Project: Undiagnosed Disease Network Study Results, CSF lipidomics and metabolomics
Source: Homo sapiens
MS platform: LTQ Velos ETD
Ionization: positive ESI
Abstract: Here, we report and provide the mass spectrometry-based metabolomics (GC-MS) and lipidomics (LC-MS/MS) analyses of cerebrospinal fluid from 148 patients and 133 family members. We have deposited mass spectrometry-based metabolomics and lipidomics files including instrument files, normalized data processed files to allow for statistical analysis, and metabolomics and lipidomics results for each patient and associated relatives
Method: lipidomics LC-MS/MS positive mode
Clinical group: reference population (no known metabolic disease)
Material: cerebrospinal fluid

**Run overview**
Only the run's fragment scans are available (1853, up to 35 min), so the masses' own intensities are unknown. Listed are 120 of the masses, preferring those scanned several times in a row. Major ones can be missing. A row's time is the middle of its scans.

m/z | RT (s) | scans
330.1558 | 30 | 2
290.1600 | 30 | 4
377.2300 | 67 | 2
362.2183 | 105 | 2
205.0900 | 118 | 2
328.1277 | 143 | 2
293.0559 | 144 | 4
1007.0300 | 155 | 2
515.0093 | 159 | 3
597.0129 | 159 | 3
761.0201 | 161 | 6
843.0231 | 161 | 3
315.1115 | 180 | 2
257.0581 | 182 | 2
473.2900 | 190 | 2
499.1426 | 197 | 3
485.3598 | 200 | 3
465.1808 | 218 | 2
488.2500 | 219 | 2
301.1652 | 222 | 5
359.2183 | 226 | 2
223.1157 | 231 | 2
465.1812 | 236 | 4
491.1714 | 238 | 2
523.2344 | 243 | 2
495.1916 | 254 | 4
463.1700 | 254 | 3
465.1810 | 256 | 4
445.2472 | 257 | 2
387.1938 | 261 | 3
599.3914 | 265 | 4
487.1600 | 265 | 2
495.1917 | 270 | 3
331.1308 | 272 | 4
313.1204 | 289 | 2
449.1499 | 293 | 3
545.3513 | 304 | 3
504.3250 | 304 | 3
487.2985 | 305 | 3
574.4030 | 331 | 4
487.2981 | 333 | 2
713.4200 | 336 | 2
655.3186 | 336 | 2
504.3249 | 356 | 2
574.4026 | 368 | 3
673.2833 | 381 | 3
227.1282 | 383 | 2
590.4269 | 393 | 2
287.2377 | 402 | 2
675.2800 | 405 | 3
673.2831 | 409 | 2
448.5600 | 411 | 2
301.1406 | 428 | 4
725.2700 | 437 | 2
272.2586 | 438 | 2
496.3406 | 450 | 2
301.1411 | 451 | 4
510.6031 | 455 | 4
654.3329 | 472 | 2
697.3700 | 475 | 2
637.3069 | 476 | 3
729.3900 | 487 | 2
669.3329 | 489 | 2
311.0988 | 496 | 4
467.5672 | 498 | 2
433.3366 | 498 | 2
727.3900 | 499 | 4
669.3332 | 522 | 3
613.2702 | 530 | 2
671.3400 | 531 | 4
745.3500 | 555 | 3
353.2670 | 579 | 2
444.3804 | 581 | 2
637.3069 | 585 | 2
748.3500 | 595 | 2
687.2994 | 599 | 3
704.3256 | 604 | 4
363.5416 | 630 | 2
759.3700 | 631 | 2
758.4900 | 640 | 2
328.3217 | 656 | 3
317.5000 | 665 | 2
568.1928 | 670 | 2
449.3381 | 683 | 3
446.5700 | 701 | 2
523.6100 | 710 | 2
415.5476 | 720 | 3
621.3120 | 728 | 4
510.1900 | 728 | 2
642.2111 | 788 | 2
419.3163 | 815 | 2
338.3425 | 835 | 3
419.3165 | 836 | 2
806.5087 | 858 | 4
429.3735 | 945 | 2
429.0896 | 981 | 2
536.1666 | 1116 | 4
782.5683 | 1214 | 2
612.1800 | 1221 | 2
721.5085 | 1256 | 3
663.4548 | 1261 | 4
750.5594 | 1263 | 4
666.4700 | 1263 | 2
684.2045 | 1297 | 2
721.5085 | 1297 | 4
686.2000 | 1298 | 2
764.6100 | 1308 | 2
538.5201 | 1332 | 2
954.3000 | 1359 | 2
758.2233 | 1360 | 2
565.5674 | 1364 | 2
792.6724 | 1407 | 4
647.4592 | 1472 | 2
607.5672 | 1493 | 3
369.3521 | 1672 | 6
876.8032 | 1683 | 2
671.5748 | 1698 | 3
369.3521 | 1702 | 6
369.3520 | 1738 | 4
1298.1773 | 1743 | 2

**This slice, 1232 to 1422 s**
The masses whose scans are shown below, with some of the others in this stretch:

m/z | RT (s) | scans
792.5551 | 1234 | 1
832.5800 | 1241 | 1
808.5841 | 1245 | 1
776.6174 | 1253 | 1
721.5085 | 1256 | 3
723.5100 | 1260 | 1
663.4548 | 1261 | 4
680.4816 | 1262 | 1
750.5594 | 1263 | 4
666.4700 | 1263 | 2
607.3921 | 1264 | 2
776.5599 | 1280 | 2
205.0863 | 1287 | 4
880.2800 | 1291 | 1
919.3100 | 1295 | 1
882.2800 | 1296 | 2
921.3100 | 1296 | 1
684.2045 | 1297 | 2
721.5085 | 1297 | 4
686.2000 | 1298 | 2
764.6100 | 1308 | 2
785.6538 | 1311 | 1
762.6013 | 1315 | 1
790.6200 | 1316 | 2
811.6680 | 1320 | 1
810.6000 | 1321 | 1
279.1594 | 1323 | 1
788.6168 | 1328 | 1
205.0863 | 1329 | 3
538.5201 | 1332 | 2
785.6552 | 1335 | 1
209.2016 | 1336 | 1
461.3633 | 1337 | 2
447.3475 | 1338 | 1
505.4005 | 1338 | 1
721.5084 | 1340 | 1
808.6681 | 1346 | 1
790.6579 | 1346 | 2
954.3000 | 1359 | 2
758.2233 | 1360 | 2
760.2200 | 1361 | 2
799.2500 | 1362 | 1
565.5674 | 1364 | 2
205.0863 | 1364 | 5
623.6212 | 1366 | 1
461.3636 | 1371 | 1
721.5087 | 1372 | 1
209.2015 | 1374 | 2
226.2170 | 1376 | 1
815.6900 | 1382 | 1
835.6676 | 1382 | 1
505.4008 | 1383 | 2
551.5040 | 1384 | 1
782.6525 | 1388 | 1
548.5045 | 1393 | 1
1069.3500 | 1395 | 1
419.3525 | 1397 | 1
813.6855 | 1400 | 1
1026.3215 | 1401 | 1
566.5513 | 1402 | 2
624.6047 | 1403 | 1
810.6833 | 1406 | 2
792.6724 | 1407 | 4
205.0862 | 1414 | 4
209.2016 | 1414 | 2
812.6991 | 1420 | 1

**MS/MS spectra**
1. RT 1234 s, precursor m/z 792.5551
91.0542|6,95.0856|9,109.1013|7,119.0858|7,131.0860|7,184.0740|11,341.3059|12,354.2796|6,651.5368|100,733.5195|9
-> The ion is C45H79NO8P+. Confidence 1.00. Class: Glycerophospholipids.
Assigned peaks: 91.0542 = C7H7+; 95.0856 = C7H11+; 109.1013 = C8H13+; 119.0858 = C9H11+; 131.0860 = C10H11+; 184.0740 = C5H15NO4P+; 341.3059 = C21H41O3+; 651.5368 = C43H71O4+; 733.5195 = C43H74O7P+ (C2H5NO lost)

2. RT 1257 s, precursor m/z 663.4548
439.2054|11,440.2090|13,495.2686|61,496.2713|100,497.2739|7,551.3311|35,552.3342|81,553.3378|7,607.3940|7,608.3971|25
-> Formula C42H63O4P, ion [M+H]+. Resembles Tris(2,4-di-tert-butylphenyl)phosphate (CC(C)(C)c1ccc(OP(=O)(Oc2ccc(C(C)(C)C)cc2C(C)(C)C)Oc2ccc(C(C)(C)C)cc2C(C)(C)C)c(C(C)(C)C)c1) but not peak for peak; possibly an isomer.
Assigned peaks: 439.2054 = C26H32O4P+; 495.2686 = C30H40O4P+; 551.3311 = C34H48O4P+; 607.3940 = C38H56O4P+ (C4H8 lost)

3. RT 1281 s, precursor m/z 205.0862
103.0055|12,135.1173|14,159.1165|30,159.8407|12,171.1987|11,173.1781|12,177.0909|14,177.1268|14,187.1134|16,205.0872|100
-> The ion is C12H13O3+. A better scan would help confirm this.

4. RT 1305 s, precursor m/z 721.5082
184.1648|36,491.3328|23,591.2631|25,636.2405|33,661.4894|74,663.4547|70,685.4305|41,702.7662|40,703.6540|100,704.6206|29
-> Mass differences fit C2H4O2 to 661.4894.

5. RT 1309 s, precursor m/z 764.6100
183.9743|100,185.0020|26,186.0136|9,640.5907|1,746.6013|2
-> Tentative composition C42H85NO8P+. The selected precursor is its M+2 isotope peak.

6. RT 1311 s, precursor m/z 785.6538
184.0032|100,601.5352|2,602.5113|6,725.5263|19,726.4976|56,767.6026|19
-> Tentative composition C45H90N2O6P+.

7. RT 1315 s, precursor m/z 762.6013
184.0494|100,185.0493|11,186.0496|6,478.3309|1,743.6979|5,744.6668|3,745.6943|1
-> Tentative composition C42H85NO8P+. A better scan would help confirm this. Confidence 0.70.

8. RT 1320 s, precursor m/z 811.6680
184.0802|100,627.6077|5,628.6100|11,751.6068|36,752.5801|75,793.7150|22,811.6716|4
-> Tentative composition C47H92N2O6P+. A better scan would help confirm this.

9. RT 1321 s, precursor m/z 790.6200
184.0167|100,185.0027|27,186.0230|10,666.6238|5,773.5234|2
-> Tentative composition C44H87NO8P+. The selected precursor is its M+2 isotope peak. Confidence 0.52.

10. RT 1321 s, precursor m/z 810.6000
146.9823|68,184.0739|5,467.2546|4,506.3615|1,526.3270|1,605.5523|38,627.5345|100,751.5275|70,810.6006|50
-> Tentative composition C44H86NNaO8P+. A better scan would help confirm this. Confidence 0.89.
Assigned peaks: 146.9823 = C2H5NaO4P+; 467.2546 = C23H41NaO6P+; 751.5275 = C41H77NaO8P+ (C3H9N lost); 810.6006 = C44H86NNaO8P+ (precursor)

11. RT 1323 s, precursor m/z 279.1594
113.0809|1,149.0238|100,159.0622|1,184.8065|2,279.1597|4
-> Ion C16H23O4+, likely [M+H]+ of C16H22O4; structure open. Confidence 0.84. Class: Benzene and substituted derivatives.
Assigned peaks: 149.0238 = C8H5O3+; 279.1597 = C16H23O4+ (precursor)

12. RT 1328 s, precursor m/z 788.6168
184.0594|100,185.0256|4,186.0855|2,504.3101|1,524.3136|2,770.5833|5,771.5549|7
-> Ion C44H87NO8P+, likely [M+H]+ of C44H86NO8P; structure open. Confidence 0.74.
Assigned peaks: 184.0594 = C8H10NO4+

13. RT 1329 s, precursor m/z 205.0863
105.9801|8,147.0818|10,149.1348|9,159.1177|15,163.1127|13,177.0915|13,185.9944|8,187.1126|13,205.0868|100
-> Tentative composition C12H13O3+. A better scan would help confirm this.

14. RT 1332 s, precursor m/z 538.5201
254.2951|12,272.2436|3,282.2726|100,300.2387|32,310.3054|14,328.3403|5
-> The ion is C34H68NO3+. A better scan would help confirm this. Some main peaks are unassigned, so the spectrum may be mixed.

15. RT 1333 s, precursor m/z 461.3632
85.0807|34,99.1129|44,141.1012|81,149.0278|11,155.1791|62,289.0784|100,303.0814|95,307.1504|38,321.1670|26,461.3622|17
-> The ion is C29H49O4+. A better scan would help confirm this. Some main peaks are unassigned, so the spectrum may be mixed.

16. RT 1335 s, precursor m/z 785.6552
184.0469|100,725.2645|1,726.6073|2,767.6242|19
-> Tentative composition C45H90N2O6P+. A better scan would help confirm this.

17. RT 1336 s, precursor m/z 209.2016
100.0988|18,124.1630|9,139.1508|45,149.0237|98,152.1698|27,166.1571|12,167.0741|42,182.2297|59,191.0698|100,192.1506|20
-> The ion is C13H25N2+. A better scan would help confirm this. Some main peaks are unassigned, so the spectrum may be mixed.

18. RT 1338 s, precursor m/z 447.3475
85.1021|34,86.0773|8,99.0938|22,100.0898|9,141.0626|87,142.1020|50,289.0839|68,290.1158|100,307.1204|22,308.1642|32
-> Tentative composition C28H47O4+. A better scan would help confirm this. Some main peaks are unassigned, so the spectrum may be mixed.

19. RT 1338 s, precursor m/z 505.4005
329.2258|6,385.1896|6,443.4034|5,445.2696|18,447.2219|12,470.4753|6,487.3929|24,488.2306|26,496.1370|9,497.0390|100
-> Tentative composition C30H53N2O4+. A better scan would help confirm this.

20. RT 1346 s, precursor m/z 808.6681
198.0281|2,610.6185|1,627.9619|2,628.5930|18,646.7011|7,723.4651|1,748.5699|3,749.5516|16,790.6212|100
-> Tentative composition C48H90NO8+. A better scan would help confirm this. Some main peaks are unassigned, so the spectrum may be mixed.

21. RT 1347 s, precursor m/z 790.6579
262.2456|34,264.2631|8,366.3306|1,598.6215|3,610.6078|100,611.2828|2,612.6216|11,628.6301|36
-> A weak lead: HexCer 42:3;O2, C48H89NO8, [M+H-H2O]+. A better scan would help confirm this. Confidence 0.53.
Assigned peaks: 628.6301 = C39H82NO4+

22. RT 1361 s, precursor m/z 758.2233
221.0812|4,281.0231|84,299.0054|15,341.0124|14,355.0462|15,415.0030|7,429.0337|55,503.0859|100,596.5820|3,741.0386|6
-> Reads as siloxane background ion. A better scan would help confirm this. Confidence 0.93.

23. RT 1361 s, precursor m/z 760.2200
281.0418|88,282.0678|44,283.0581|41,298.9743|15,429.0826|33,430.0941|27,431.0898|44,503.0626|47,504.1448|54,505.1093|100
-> Reads as siloxane background ion. A better scan would help confirm this. Confidence 0.93.

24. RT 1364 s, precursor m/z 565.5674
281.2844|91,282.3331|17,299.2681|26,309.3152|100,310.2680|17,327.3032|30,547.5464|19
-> Tentatively N-[2-(hexadecanoylamino)ethyl]octadecanamide, CCCCCCCCCCCCCCCCCC(=O)NCCNC(=O)CCCCCCCCCCCCCCC or a related isomer (C36H72N2O2, [M+H]+). A better scan would help confirm this. Confidence 0.69.
Assigned peaks: 281.2844 = C19H37O+; 299.2681 = C17H35N2O2+; 309.3152 = C21H41O+; 327.3032 = C19H39N2O2+

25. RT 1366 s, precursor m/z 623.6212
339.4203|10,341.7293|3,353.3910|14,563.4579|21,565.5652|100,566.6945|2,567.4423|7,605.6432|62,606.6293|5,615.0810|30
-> Reads as inorganic or metal-containing ion. A better scan would help confirm this. Confidence 0.78.

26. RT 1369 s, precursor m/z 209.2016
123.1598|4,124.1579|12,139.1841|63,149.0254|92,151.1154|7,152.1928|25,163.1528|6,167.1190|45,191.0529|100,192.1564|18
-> The ion is C13H25N2+. A better scan would help confirm this. Some main peaks are unassigned, so the spectrum may be mixed.

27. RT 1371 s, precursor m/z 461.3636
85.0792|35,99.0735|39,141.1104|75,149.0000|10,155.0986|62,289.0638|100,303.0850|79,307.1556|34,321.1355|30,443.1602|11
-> The ion is C29H49O4+. A better scan would help confirm this. Some main peaks are unassigned, so the spectrum may be mixed.

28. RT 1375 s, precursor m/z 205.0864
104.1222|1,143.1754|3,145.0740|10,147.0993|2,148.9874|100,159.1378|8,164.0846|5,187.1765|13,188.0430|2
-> Tentative composition C12H13O3+. A better scan would help confirm this. Some main peaks are unassigned, so the spectrum may be mixed.

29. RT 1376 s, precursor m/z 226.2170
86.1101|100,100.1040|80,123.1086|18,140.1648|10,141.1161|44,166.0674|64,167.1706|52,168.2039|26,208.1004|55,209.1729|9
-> Tentative composition C14H28NO+. A better scan would help confirm this. Some main peaks are unassigned, so the spectrum may be mixed.

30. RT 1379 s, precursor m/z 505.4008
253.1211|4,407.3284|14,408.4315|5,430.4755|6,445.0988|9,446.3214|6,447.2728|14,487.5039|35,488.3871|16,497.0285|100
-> Tentative composition C30H53N2O4+. A better scan would help confirm this.

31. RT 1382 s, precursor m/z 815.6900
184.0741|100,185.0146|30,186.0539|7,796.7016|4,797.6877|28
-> A weak lead: SM 42:2;O2, C47H93N2O6P, [M+H]+. The selected precursor is its M+2 isotope peak. Confidence 0.63.

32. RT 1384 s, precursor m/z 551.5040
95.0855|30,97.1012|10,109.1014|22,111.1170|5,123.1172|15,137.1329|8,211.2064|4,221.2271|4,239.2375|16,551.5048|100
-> The ion is C35H67O4+. Confidence 1.00. Class: Glycerolipids.
Assigned peaks: 95.0855 = C7H11+; 97.1012 = C7H13+; 109.1014 = C8H13+; 111.1170 = C8H15+; 123.1172 = C9H15+; 137.1329 = C10H17+; 211.2064 = C14H27O+; 221.2271 = C16H29+; 239.2375 = C16H31O+; 551.5048 = C35H67O4+ (precursor)

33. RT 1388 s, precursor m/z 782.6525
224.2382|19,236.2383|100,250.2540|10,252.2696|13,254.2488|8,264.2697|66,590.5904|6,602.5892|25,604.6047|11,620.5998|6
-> [M+H]+ of HexCer 40:2;O2, C46H87NO8 (rule-based lipid annotation).
Assigned peaks: 224.2382 = C15H30N+; 236.2383 = C16H30N+; 250.2540 = C17H32N+; 252.2696 = C17H34N+; 254.2488 = C16H32NO+; 264.2697 = C18H34N+; 590.5904 = C39H76NO2+; 602.5892 = C40H76NO2+; 604.6047 = C40H78NO2+; 620.5998 = C40H78NO3+

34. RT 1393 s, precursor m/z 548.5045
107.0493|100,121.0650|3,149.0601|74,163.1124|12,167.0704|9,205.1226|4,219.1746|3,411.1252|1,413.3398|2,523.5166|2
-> [M+NH4]+ of C35H62O3; probably Irganox 1076, CCCCCCCCCCCCCCCCCCOC(=O)CCc1cc(C(C)(C)C)c(O)c(C(C)(C)C)c1 or a near isomer. Confidence 0.82. Class: Fatty Acyls.
Assigned peaks: 107.0493 = C7H7O+; 149.0601 = C9H9O2+; 163.1124 = C11H15O+; 167.0704 = C9H11O3+; 205.1226 = C13H17O2+

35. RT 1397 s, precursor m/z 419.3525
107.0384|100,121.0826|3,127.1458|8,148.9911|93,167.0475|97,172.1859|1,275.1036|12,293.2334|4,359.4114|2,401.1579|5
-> Tentative composition C27H47O3+. A better scan would help confirm this. Some main peaks are unassigned, so the spectrum may be mixed.

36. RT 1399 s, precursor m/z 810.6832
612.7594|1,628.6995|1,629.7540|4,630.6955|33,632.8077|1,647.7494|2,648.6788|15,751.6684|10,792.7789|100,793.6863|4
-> Tentative composition C48H92NO8+. A better scan would help confirm this. Some main peaks are unassigned, so the spectrum may be mixed.

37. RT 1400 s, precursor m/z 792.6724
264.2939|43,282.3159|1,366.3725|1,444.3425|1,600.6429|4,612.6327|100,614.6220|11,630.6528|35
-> A weak lead: HexCer 42:2;O2, C48H91NO8, [M+H-H2O]+. A better scan would help confirm this. Confidence 0.66.
Assigned peaks: 612.6327 = C39H82NO3+; 614.6220 = C42H80NO+; 630.6528 = C43H84NO+

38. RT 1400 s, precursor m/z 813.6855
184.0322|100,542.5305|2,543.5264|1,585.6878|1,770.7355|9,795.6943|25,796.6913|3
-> Likely the lipid SM 42:2;O2 (C47H93N2O6P, [M+H]+). A better scan would help confirm this. Confidence 0.83.

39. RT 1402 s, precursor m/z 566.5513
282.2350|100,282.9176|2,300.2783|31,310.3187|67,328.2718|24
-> Tentative composition C36H72NO3+.

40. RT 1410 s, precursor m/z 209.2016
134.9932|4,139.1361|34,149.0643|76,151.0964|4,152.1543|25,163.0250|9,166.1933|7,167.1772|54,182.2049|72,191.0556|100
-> The ion is C13H25N2+. A better scan would help confirm this. Some main peaks are unassigned, so the spectrum may be mixed.

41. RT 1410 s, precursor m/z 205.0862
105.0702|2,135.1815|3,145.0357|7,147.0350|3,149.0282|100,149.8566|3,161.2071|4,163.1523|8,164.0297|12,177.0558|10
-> Tentative composition C12H13O3+. A better scan would help confirm this. Some main peaks are unassigned, so the spectrum may be mixed.

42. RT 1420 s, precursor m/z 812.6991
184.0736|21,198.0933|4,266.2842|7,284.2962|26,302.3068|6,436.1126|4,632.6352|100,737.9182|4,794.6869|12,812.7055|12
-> A weak lead: HexCer 42:1;O2, C48H93NO8, [M+H]+. Confidence 0.59.
Assigned peaks: 266.2842 = C18H36N+; 284.2962 = C18H38NO+; 302.3068 = C18H40NO2+; 632.6352 = C42H82NO2+; 794.6869 = C48H92NO7+ (H2O lost); 812.7055 = C48H94NO8+ (precursor)

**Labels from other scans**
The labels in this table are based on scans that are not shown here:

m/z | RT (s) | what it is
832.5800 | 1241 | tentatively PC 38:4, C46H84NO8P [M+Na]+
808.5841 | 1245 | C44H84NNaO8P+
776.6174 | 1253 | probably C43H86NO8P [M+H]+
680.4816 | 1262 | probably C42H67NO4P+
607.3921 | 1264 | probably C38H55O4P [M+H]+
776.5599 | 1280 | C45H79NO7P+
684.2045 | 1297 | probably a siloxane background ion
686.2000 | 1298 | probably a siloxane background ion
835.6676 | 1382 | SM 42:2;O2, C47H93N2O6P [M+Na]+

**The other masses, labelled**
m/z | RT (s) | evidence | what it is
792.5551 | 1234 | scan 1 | C45H79NO8P+
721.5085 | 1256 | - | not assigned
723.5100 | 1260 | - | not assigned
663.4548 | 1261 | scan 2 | tentatively Tris(2,4-di-tert-butylphenyl)phosphate or an isomer, C42H63O4P [M+H]+, usually a lab contaminant
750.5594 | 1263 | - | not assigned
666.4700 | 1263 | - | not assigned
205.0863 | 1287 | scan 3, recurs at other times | probably C12H13O3+ (perhaps background, or a peak's tail)
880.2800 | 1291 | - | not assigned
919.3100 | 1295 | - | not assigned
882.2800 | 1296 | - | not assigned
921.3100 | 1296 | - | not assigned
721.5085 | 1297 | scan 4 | not assigned
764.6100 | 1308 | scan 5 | perhaps an isotope peak of C42H85NO8P+
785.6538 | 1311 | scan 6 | tentatively C45H90N2O6P+
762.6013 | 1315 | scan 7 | tentatively C42H85NO8P+
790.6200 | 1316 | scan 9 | perhaps an isotope peak of C44H87NO8P+
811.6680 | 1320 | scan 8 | tentatively C47H92N2O6P+
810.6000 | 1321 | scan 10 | tentatively C44H86NNaO8P+
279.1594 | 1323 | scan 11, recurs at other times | probably C16H22O4 [M+H]+ (perhaps background, or a peak's tail)
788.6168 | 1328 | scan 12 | probably C44H86NO8P [M+H]+
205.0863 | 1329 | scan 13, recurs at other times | tentatively C12H13O3+ (perhaps background, or a peak's tail)
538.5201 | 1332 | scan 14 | probably C34H68NO3+ (the spectrum may be mixed)
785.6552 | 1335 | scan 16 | tentatively C45H90N2O6P+
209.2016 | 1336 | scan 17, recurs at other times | probably C13H25N2+ (the spectrum may be mixed) (perhaps background, or a peak's tail)
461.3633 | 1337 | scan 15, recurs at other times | probably C29H49O4+ (the spectrum may be mixed) (perhaps background, or a peak's tail)
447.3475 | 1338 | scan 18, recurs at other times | tentatively C28H47O4+ (the spectrum may be mixed) (perhaps background, or a peak's tail)
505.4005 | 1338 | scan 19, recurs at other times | tentatively C30H53N2O4+ (perhaps background, or a peak's tail)
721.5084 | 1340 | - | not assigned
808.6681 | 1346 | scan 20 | tentatively C48H90NO8+ (the spectrum may be mixed)
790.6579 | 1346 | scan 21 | tentatively HexCer 42:3;O2, C48H89NO8 [M+H-H2O]+
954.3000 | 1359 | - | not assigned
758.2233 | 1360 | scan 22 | probably a siloxane background ion
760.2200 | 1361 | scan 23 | probably a siloxane background ion
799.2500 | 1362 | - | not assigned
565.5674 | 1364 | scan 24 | tentatively N-[2-(hexadecanoylamino)ethyl]octadecanamide or an isomer, C36H72N2O2 [M+H]+, usually a lab contaminant
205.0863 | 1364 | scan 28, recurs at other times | tentatively C12H13O3+ (the spectrum may be mixed) (perhaps background, or a peak's tail)
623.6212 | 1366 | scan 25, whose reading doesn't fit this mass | not assigned
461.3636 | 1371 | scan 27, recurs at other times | probably C29H49O4+ (the spectrum may be mixed) (perhaps background, or a peak's tail)
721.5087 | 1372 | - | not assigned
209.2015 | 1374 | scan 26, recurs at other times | probably C13H25N2+ (the spectrum may be mixed) (perhaps background, or a peak's tail)
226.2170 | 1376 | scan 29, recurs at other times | tentatively C14H28NO+ (the spectrum may be mixed) (perhaps background, or a peak's tail)
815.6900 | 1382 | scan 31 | perhaps an isotope peak of C47H94N2O6P+
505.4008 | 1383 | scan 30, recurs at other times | tentatively C30H53N2O4+ (perhaps background, or a peak's tail)
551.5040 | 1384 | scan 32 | C35H67O4+
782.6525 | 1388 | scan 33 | HexCer 40:2;O2, C46H87NO8 [M+H]+
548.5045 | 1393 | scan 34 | likely Irganox 1076 or an isomer, C35H62O3 [M+NH4]+, usually a lab contaminant
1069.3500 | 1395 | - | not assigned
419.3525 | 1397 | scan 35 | tentatively C27H47O3+ (the spectrum may be mixed)
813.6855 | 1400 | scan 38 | likely SM 42:2;O2, C47H93N2O6P [M+H]+
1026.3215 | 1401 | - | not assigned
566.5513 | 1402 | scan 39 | tentatively C36H72NO3+
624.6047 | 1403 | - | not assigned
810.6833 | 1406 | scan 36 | tentatively C48H92NO8+ (the spectrum may be mixed)
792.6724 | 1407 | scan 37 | tentatively HexCer 42:2;O2, C48H91NO8 [M+H-H2O]+
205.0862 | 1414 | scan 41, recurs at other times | tentatively C12H13O3+ (the spectrum may be mixed) (perhaps background, or a peak's tail)
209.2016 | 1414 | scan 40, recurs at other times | probably C13H25N2+ (the spectrum may be mixed) (perhaps background, or a peak's tail)
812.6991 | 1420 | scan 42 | tentatively HexCer 42:1;O2, C48H93NO8 [M+H]+